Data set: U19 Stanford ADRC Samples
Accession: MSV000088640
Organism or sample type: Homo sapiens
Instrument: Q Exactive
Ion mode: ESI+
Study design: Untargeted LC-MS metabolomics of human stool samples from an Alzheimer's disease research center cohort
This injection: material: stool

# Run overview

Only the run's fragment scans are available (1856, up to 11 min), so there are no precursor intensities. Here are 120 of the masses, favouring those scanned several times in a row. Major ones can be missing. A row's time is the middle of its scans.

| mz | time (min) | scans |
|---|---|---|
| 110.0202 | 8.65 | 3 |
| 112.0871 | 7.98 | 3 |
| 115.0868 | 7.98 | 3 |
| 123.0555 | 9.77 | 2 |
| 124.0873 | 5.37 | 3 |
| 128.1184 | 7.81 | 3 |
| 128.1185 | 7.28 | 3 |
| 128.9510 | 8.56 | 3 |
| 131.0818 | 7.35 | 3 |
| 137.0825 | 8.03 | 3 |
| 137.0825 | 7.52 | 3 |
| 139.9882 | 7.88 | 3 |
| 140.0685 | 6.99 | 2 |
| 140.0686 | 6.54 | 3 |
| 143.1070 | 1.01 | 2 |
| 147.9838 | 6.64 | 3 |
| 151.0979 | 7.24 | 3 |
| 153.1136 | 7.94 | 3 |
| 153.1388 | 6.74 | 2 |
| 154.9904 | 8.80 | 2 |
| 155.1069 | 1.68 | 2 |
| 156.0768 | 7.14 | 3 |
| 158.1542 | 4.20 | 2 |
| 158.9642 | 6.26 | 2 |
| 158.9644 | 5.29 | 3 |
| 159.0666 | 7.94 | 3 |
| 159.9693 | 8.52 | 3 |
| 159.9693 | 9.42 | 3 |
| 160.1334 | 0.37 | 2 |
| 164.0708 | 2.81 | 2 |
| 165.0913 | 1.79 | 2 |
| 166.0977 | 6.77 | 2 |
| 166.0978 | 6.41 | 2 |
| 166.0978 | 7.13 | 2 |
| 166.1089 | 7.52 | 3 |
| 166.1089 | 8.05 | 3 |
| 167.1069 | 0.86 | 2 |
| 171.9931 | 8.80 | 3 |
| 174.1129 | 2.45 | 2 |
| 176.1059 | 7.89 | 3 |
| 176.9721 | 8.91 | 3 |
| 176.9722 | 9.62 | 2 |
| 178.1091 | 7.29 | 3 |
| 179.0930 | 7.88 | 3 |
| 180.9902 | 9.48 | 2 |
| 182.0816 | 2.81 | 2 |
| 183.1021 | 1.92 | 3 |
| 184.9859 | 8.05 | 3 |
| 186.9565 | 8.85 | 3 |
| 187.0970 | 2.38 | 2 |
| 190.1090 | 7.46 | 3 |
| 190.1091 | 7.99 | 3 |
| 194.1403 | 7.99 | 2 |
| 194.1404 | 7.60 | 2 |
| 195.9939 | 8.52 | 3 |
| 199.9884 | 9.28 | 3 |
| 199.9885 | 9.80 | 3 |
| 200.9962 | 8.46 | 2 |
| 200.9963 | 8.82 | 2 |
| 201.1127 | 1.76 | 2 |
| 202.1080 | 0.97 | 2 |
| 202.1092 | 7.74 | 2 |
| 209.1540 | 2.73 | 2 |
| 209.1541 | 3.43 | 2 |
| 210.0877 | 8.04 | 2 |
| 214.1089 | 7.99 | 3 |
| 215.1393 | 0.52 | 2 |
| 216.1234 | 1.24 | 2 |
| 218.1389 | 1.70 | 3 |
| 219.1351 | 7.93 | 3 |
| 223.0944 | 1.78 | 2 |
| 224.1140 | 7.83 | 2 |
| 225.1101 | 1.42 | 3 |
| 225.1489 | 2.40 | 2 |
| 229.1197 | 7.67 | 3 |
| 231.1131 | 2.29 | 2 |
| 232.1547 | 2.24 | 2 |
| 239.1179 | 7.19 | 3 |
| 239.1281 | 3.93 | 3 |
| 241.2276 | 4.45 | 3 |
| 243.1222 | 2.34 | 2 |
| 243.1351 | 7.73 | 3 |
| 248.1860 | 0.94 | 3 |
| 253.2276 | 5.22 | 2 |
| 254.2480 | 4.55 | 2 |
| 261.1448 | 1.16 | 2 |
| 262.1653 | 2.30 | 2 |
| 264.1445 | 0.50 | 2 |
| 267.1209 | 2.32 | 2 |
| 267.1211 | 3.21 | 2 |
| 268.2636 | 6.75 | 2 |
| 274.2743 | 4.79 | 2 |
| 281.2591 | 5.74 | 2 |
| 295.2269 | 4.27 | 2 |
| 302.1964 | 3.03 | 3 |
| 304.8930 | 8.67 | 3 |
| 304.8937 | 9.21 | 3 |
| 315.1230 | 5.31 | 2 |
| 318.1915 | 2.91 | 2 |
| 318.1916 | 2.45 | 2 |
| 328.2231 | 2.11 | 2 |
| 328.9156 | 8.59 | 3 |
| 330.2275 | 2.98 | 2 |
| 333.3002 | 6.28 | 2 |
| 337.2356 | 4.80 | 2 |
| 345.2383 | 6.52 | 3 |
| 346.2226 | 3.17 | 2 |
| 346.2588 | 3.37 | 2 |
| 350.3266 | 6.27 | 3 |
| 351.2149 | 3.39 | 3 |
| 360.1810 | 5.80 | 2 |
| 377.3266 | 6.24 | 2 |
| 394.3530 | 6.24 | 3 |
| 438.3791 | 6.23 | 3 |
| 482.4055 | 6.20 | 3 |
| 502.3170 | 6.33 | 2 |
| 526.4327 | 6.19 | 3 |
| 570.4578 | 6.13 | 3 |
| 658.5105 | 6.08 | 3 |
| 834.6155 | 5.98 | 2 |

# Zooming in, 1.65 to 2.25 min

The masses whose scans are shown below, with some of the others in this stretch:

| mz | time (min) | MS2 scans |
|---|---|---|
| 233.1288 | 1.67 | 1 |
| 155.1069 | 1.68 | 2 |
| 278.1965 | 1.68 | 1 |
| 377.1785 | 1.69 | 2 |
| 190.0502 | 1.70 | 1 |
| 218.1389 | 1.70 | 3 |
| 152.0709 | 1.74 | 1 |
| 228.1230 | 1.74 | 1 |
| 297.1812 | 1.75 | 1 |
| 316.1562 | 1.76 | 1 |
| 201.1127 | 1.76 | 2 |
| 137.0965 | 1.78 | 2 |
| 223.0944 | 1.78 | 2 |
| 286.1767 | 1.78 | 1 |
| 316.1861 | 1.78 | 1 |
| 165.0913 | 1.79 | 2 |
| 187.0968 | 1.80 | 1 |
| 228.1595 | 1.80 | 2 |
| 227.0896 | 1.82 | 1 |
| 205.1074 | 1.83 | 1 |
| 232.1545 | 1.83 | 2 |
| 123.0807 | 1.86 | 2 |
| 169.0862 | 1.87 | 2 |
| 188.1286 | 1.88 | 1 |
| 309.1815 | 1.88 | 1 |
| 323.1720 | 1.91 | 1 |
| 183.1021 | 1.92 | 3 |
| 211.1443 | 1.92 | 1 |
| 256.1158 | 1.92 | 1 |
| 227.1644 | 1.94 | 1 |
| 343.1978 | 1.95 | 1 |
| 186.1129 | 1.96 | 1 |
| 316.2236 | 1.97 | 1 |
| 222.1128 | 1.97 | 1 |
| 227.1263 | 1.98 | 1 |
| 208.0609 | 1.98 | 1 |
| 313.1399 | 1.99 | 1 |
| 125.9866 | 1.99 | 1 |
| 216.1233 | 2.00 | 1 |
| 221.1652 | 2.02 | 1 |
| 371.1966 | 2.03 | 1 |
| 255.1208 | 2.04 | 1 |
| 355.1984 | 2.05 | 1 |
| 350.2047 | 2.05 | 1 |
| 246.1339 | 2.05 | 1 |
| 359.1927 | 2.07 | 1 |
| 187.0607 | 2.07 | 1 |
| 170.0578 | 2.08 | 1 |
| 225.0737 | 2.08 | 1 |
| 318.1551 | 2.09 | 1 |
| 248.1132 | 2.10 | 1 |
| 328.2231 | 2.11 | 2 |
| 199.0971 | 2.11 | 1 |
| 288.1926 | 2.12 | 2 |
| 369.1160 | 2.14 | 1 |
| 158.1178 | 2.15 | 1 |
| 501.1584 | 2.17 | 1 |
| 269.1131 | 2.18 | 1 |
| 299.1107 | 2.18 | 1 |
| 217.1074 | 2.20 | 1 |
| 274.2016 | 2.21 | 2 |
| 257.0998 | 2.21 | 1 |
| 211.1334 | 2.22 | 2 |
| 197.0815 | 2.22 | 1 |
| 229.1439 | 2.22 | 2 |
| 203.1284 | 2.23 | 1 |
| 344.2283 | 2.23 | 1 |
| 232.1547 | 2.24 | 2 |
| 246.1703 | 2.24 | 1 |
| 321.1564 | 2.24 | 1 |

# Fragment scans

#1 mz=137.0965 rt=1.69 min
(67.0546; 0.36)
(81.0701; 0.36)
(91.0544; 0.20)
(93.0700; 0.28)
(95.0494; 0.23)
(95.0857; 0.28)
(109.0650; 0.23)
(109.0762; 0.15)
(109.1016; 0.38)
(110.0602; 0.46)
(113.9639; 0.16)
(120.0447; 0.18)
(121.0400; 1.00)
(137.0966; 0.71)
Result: Ion formula probably C9H13O+.

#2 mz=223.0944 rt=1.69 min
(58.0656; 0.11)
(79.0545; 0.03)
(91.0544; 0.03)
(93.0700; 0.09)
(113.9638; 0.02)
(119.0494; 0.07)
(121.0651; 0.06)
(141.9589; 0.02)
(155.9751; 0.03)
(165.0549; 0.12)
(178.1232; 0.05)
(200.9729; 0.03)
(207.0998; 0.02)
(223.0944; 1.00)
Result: Likely formula C10H16O4 ([M+Na]+, ion C10H16NaO4+).

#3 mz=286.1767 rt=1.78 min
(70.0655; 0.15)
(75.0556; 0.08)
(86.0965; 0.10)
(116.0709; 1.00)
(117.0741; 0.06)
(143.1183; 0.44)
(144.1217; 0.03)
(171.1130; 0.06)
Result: Likely formula C13H23N3O4 ([M+H]+, ion C13H24N3O4+). Estimated probability 0.97. Class: Carboxylic acids and derivatives.
Ranked candidates for C13H23N3O4 [M+H]+:
- 0.51 Ala-Val-Pro, CC(N)C(=O)NC(C(=O)N1CCCC1C(=O)O)C(C)C
- 0.04 Val-Ala-Pro, CC(NC(=O)C(N)C(C)C)C(=O)N1CCCC1C(=O)O
- 0.04 CC(C)CC(N)C(=O)NCC(=O)N1CCCC1C(=O)O
- 0.41 something else

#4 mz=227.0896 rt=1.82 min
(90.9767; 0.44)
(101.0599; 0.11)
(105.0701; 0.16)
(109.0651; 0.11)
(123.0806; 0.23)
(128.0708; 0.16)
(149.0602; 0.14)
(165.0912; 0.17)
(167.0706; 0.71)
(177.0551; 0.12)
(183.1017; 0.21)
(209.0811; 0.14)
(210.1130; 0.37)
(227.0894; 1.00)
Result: Likely formula C9H16O5 ([M+Na]+, ion C9H16NaO5+). This ion alone may not settle the call. Estimated probability 0.92.

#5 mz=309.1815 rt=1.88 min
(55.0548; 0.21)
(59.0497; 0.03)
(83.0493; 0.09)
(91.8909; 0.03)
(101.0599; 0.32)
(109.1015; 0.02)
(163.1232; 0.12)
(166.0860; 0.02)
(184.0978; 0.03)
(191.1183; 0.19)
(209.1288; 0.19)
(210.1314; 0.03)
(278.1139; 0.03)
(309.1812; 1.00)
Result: Ion formula C16H25N2O4+; adduct and structure open. Estimated probability 0.98.

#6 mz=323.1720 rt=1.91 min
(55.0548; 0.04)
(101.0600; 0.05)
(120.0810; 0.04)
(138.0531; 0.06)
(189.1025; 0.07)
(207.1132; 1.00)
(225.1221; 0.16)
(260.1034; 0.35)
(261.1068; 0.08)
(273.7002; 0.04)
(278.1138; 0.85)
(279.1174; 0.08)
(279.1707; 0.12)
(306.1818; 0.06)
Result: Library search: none. Formula candidates: C15H23N4O4+ 0.25. Mass differences fit C2H7N to 278.1138.

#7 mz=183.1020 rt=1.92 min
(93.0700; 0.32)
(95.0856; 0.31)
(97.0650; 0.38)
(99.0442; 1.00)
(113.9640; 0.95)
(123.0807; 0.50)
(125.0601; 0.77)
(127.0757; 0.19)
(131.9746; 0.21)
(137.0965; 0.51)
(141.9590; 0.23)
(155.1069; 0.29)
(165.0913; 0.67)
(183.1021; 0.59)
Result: Likely formula C10H14O3 ([M+H]+, ion C10H15O3+). Estimated probability 0.85.

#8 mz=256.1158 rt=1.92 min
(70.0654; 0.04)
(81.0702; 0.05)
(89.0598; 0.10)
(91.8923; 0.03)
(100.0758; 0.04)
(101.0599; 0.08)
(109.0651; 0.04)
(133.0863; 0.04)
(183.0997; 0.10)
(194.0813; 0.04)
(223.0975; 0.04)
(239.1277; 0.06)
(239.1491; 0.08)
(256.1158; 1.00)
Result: Ion formula C10H19NNaO5+; adduct and structure open. A better scan would help confirm this. Estimated probability 0.92.
Ranked candidates for C10H19NO5 [M+Na]+:
- 0.18 Hopantenic acid, CC(C)(CO)C(O)C(=O)NCCCC(=O)O
- 0.82 something else

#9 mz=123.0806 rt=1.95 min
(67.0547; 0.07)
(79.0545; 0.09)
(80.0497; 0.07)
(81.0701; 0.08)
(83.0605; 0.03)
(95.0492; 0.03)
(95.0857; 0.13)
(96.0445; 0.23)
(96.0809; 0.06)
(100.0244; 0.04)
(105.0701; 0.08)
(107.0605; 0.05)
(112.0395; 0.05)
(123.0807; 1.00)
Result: Ion formula C8H11O+; adduct and structure open.

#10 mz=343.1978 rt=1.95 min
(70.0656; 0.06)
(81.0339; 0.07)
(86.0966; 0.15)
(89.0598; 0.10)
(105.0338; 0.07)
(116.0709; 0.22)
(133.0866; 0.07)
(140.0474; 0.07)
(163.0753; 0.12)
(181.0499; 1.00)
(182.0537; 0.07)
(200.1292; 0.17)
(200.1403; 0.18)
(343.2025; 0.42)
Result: Likely formula C15H26N4O5 ([M+H]+, ion C15H27N4O5+). Estimated probability 0.86. Class: Carboxylic acids and derivatives. A better scan would help confirm this.
Ranked candidates for C15H26N4O5 [M+H]+:
- 0.22 Asn-Ile-Pro, CCC(C)C(NC(=O)C(N)CC(N)=O)C(=O)N1CCCC1C(=O)O
- 0.07 Asn-Leu-Pro, CC(C)CC(NC(=O)C(N)CC(N)=O)C(=O)N1CCCC1C(=O)O
- 0.71 something else

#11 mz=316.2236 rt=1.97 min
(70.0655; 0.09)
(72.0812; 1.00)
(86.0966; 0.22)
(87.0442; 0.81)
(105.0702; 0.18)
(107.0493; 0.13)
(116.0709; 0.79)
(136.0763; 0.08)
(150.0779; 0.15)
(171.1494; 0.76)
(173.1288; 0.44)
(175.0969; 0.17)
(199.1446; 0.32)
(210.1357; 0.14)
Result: [M+H]+ of C15H29N3O4; a weak lead is CC(C)C(N)C(=O)NC(C(=O)NC(C(=O)O)C(C)C)C(C)C or something close to it. Estimated probability 0.64. Class: Polypeptides.

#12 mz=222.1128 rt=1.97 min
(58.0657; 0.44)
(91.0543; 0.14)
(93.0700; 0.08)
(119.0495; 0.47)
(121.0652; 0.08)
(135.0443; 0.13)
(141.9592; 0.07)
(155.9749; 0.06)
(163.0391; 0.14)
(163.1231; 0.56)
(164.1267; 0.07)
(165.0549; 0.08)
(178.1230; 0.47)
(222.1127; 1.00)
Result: Ion formula probably C12H16NO3+. Estimated probability 0.84.

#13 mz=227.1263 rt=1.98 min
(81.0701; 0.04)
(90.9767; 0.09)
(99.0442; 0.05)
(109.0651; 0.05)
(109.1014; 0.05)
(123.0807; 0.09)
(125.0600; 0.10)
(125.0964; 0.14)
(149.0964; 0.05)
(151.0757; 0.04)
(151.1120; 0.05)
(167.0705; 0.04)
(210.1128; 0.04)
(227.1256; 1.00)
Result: Ion formula probably C10H20NaO4+. This spectrum alone may not be enough to confirm it. Estimated probability 0.68.

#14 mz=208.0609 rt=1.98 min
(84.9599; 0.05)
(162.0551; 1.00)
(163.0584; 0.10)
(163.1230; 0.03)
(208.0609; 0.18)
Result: Likely formula C10H9NO4 ([M+H]+, ion C10H10NO4+). Estimated probability 0.90.

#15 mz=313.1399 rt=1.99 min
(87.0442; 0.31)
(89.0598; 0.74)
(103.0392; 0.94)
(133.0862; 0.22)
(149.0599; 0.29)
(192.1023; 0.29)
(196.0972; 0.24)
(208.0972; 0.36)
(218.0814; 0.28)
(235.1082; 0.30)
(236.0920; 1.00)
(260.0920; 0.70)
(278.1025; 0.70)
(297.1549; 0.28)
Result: Ion formula C14H21N2O6+; adduct and structure open. Estimated probability 0.99.

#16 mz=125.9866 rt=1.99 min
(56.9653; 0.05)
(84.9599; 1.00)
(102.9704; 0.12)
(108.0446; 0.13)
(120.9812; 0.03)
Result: Likely calcium adduct ion: CaC3H4NO2+. Estimated probability 0.65.

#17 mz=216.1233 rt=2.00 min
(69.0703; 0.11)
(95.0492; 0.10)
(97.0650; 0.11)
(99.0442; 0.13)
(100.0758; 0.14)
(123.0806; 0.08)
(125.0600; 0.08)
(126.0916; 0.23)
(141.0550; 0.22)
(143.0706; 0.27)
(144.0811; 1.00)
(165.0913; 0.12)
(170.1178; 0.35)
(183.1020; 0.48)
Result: Ion formula C10H18NO4+; adduct and structure open. A better scan would help confirm this. Estimated probability 0.98.

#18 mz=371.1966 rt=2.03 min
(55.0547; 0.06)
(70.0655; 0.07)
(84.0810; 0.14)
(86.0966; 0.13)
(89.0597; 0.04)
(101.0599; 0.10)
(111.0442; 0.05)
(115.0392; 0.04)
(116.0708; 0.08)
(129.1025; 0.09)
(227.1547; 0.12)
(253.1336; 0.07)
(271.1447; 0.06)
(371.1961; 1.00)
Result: Ion formula probably C21H27N2O4+. Estimated probability 0.60.

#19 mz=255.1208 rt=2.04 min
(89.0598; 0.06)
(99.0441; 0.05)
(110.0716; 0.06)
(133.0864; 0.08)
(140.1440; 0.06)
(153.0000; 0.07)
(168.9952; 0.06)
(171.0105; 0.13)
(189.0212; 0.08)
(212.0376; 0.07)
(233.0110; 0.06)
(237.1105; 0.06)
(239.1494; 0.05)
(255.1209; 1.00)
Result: Ion formula probably C11H20NaO5+. This spectrum alone may not be enough to confirm it.

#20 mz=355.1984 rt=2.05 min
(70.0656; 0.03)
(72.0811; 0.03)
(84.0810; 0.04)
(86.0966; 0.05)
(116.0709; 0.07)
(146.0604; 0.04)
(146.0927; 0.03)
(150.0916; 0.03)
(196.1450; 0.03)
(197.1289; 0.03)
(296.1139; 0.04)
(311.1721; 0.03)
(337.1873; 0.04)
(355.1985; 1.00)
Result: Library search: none. Formula candidates: C16H27N4O5+ 0.88. The first would be C16H26N4O5 as [M+H]+. Mass differences fit H2O to 337.1873. By mass alone: 150.0916 C9H12NO+, 116.0709 C5H10NO2+, 86.0966 C5H12N+, 84.0810 C5H10N+, 72.0811 C4H10N+. Commonly read as 86.0966 (leucine or isoleucine immonium), 84.0810 (lysine or pipecolate immonium), though other structures fit.

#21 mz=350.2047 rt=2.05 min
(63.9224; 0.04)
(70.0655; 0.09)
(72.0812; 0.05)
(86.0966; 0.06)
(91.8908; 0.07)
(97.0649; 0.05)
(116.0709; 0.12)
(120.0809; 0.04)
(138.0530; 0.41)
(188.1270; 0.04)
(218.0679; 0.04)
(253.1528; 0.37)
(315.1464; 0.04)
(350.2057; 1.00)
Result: Likely formula C16H29N3O4 ([M+Na]+, ion C16H29N3NaO4+). Estimated probability 0.93.

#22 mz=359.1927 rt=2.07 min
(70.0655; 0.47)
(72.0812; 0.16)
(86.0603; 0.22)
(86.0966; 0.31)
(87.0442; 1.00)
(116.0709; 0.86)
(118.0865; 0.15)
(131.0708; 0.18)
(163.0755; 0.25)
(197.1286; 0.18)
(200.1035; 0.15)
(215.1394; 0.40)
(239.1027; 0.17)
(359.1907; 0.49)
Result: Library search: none. Formula candidates: C15H27N4O6+ 0.43. By mass alone: 116.0709 C5H10NO2+, 87.0442 C4H7O2+, 86.0966 C5H12N+, 86.0603 C4H8NO+, 70.0655 C4H8N+. Commonly read as 86.0966 (leucine or isoleucine immonium), 70.0655 (proline immonium), though other structures fit.

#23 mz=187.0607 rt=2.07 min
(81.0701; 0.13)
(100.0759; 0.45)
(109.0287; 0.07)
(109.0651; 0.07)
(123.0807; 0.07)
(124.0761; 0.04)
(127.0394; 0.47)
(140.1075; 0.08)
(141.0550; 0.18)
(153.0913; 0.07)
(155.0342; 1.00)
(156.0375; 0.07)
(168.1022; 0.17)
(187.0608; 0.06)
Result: Likely formula C8H10O5 ([M+H]+, ion C8H11O5+). Estimated probability 0.76.
Ranked candidates for C8H10O5 [M+H]+:
- 0.33 methyl 2-(3-methoxy-5-oxo-2H-furan-2-yl)acetate, COC(=O)CC1OC(=O)C=C1OC
- 0.04 methyl 2-(4-hydroxy-3-methyl-5-oxo-2H-furan-2-yl)acetate, COC(=O)CC1OC(=O)C(O)=C1C
- 0.03 methyl 3-(2,5-dioxooxolan-3-yl)propanoate, COC(=O)CCC1CC(=O)OC1=O
- 0.60 something else

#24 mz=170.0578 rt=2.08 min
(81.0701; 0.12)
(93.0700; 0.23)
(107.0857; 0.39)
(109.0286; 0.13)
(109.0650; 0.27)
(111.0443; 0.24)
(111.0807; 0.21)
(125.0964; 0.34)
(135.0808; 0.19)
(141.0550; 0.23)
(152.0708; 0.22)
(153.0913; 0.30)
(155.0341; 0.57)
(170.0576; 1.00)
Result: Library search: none. Formula: undetermined. By mass alone: 141.0550 C7H9O3+, 111.0443 C6H7O2+, 109.0650 C7H9O+, 109.0286 C6H5O2+, 93.0700 C7H9+.

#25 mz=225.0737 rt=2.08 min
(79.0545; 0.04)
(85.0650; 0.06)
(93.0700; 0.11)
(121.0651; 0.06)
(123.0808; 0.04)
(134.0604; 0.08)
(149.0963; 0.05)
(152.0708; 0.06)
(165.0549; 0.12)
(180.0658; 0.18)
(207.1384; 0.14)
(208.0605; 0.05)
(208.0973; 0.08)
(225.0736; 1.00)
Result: Likely formula C9H14O5 ([M+Na]+, ion C9H14NaO5+).

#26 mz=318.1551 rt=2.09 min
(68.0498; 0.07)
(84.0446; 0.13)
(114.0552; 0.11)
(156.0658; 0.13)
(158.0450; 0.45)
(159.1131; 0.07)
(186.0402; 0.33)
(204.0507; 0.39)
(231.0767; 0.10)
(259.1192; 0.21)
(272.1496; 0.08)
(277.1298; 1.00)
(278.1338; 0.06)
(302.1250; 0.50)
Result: Ion formula C14H24NO7+; adduct and structure open. Estimated probability 0.96.

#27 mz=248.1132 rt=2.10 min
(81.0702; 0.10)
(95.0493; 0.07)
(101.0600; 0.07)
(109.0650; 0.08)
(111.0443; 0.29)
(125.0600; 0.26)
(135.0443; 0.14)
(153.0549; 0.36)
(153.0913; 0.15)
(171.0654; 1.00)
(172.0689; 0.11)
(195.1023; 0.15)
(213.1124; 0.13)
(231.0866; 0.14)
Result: Likely formula C10H14O6 ([M+NH4]+, ion C10H18NO6+). Estimated probability 0.98.

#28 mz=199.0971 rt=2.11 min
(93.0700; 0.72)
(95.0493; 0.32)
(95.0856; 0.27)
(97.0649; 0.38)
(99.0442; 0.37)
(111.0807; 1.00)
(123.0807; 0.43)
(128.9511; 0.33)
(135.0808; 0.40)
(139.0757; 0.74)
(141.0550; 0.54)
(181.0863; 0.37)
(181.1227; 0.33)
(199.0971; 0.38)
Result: Ion formula C10H15O4+; adduct and structure open. Estimated probability 0.99.

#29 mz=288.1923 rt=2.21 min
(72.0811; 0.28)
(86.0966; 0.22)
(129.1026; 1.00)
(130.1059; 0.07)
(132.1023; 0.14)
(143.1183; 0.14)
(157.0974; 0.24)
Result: Likely formula C13H25N3O4 ([M+H]+, ion C13H26N3O4+). Estimated probability 0.99. Class: Carboxylic acids and derivatives.
Ranked candidates for C13H25N3O4 [M+H]+:
- 0.32 Gly-Val-Leu, CC(C)CC(NC(=O)C(NC(=O)CN)C(C)C)C(=O)O
- 0.07 Gly-Val-Ile, CCC(C)C(NC(=O)C(NC(=O)CN)C(C)C)C(=O)O
- 0.61 something else

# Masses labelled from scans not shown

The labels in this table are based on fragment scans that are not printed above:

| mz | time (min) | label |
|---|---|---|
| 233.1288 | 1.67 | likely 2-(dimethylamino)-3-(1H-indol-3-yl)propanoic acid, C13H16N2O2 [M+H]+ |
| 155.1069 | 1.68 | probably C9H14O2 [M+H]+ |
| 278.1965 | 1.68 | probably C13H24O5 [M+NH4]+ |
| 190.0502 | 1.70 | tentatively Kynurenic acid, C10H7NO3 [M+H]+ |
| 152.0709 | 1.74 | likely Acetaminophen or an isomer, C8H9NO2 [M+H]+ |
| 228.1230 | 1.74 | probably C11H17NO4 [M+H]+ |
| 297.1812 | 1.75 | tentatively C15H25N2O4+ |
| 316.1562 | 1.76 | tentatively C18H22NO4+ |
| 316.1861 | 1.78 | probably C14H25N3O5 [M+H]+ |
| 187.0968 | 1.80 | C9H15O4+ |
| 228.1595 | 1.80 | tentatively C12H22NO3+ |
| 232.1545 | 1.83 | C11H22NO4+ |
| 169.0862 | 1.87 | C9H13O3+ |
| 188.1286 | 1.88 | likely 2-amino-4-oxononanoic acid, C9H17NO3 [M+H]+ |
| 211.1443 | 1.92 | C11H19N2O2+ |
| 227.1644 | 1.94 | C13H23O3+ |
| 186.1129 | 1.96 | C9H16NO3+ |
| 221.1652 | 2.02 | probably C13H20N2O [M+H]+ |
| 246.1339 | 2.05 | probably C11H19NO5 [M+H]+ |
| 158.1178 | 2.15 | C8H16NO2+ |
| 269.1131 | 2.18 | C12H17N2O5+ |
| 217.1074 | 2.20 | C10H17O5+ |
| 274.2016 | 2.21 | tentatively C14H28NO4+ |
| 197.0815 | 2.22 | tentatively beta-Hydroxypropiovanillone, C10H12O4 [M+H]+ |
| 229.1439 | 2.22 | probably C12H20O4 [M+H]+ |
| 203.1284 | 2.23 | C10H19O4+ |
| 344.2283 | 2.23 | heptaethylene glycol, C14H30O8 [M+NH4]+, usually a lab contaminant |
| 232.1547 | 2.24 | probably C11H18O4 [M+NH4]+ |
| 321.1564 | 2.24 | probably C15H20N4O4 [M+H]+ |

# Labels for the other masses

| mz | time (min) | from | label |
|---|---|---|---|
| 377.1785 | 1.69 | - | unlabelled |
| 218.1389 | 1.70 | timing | probably [M+NH4]+ of the molecule that gives 223.0944 (C10H16O4) |
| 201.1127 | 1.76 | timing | probably [M+H]+ of the molecule that gives 223.0944 (C10H16O4) |
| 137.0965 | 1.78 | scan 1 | tentatively C9H13O+ |
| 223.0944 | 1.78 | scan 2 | probably C10H16O4 [M+Na]+ |
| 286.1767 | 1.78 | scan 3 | probably C13H23N3O4 [M+H]+ |
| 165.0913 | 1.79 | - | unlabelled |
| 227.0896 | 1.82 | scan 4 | probably C9H16O5 [M+Na]+ |
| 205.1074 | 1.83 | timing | probably [M+H]+ of the molecule that gives 227.0896 (C9H16O5) |
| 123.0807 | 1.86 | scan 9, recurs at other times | probably C8H11O+ (perhaps background, or a peak's tail) |
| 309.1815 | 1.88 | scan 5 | C16H25N2O4+ |
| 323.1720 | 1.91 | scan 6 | unlabelled |
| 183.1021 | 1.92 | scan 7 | probably C10H14O3 [M+H]+ |
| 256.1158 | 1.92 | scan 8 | probably C10H19NNaO5+ |
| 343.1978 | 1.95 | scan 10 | probably C15H26N4O5 [M+H]+ |
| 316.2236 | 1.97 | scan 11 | tentatively CC(C)C(N)C(=O)NC(C(=O)NC(C(=O)O)C(C)C)C(C)C or an isomer, C15H29N3O4 [M+H]+ |
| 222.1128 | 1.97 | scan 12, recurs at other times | tentatively C12H16NO3+ (perhaps background, or a peak's tail) |
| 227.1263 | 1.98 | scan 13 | tentatively C10H20NaO4+ |
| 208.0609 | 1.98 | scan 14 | probably C10H9NO4 [M+H]+ |
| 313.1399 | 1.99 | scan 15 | C14H21N2O6+ |
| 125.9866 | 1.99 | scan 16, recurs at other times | probably a calcium adduct ion (perhaps background, or a peak's tail) |
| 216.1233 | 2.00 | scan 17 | probably C10H18NO4+ |
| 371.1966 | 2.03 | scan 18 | tentatively C21H27N2O4+ |
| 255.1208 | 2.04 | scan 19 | tentatively C11H20NaO5+ |
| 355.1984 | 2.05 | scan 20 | unlabelled |
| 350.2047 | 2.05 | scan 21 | probably C16H29N3O4 [M+Na]+ |
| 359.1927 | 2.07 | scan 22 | unlabelled |
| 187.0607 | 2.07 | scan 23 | probably C8H10O5 [M+H]+ |
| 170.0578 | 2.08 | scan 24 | unlabelled |
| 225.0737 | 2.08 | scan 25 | probably C9H14O5 [M+Na]+ |
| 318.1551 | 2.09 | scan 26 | C14H24NO7+ |
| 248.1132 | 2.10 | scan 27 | probably C10H14O6 [M+NH4]+ |
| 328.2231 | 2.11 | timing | probably [M+H]+ of the molecule that gives 350.2047 (C16H29N3O4) |
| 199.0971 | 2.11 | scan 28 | C10H15O4+ |
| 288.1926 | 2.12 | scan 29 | probably C13H25N3O4 [M+H]+ |
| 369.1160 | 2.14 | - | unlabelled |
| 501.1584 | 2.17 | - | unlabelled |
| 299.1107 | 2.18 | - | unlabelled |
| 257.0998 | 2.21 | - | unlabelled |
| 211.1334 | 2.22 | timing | probably [M+H-H2O]+ of the molecule that gives 229.1439 (C12H20O4) |
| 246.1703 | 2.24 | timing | probably [M+NH4]+ of the molecule that gives 229.1439 (C12H20O4) |

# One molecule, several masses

- At 1.78 min, 3 masses probably come from one molecule, C10H16O4: 223.0944 [M+Na]+, 201.1127 [M+H]+ and 218.1389 [M+NH4]+.
- At 1.82 min, 2 masses probably come from one molecule, C9H16O5: 227.0896 [M+Na]+ and 205.1074 [M+H]+.
- At 2.05 min, 2 masses probably come from one molecule, C16H29N3O4: 350.2047 [M+Na]+ and 328.2231 [M+H]+.
- At 2.22 min, 3 masses probably come from one molecule, C12H20O4: 229.1439 [M+H]+, 246.1703 [M+NH4]+ and 211.1334 [M+H-H2O]+.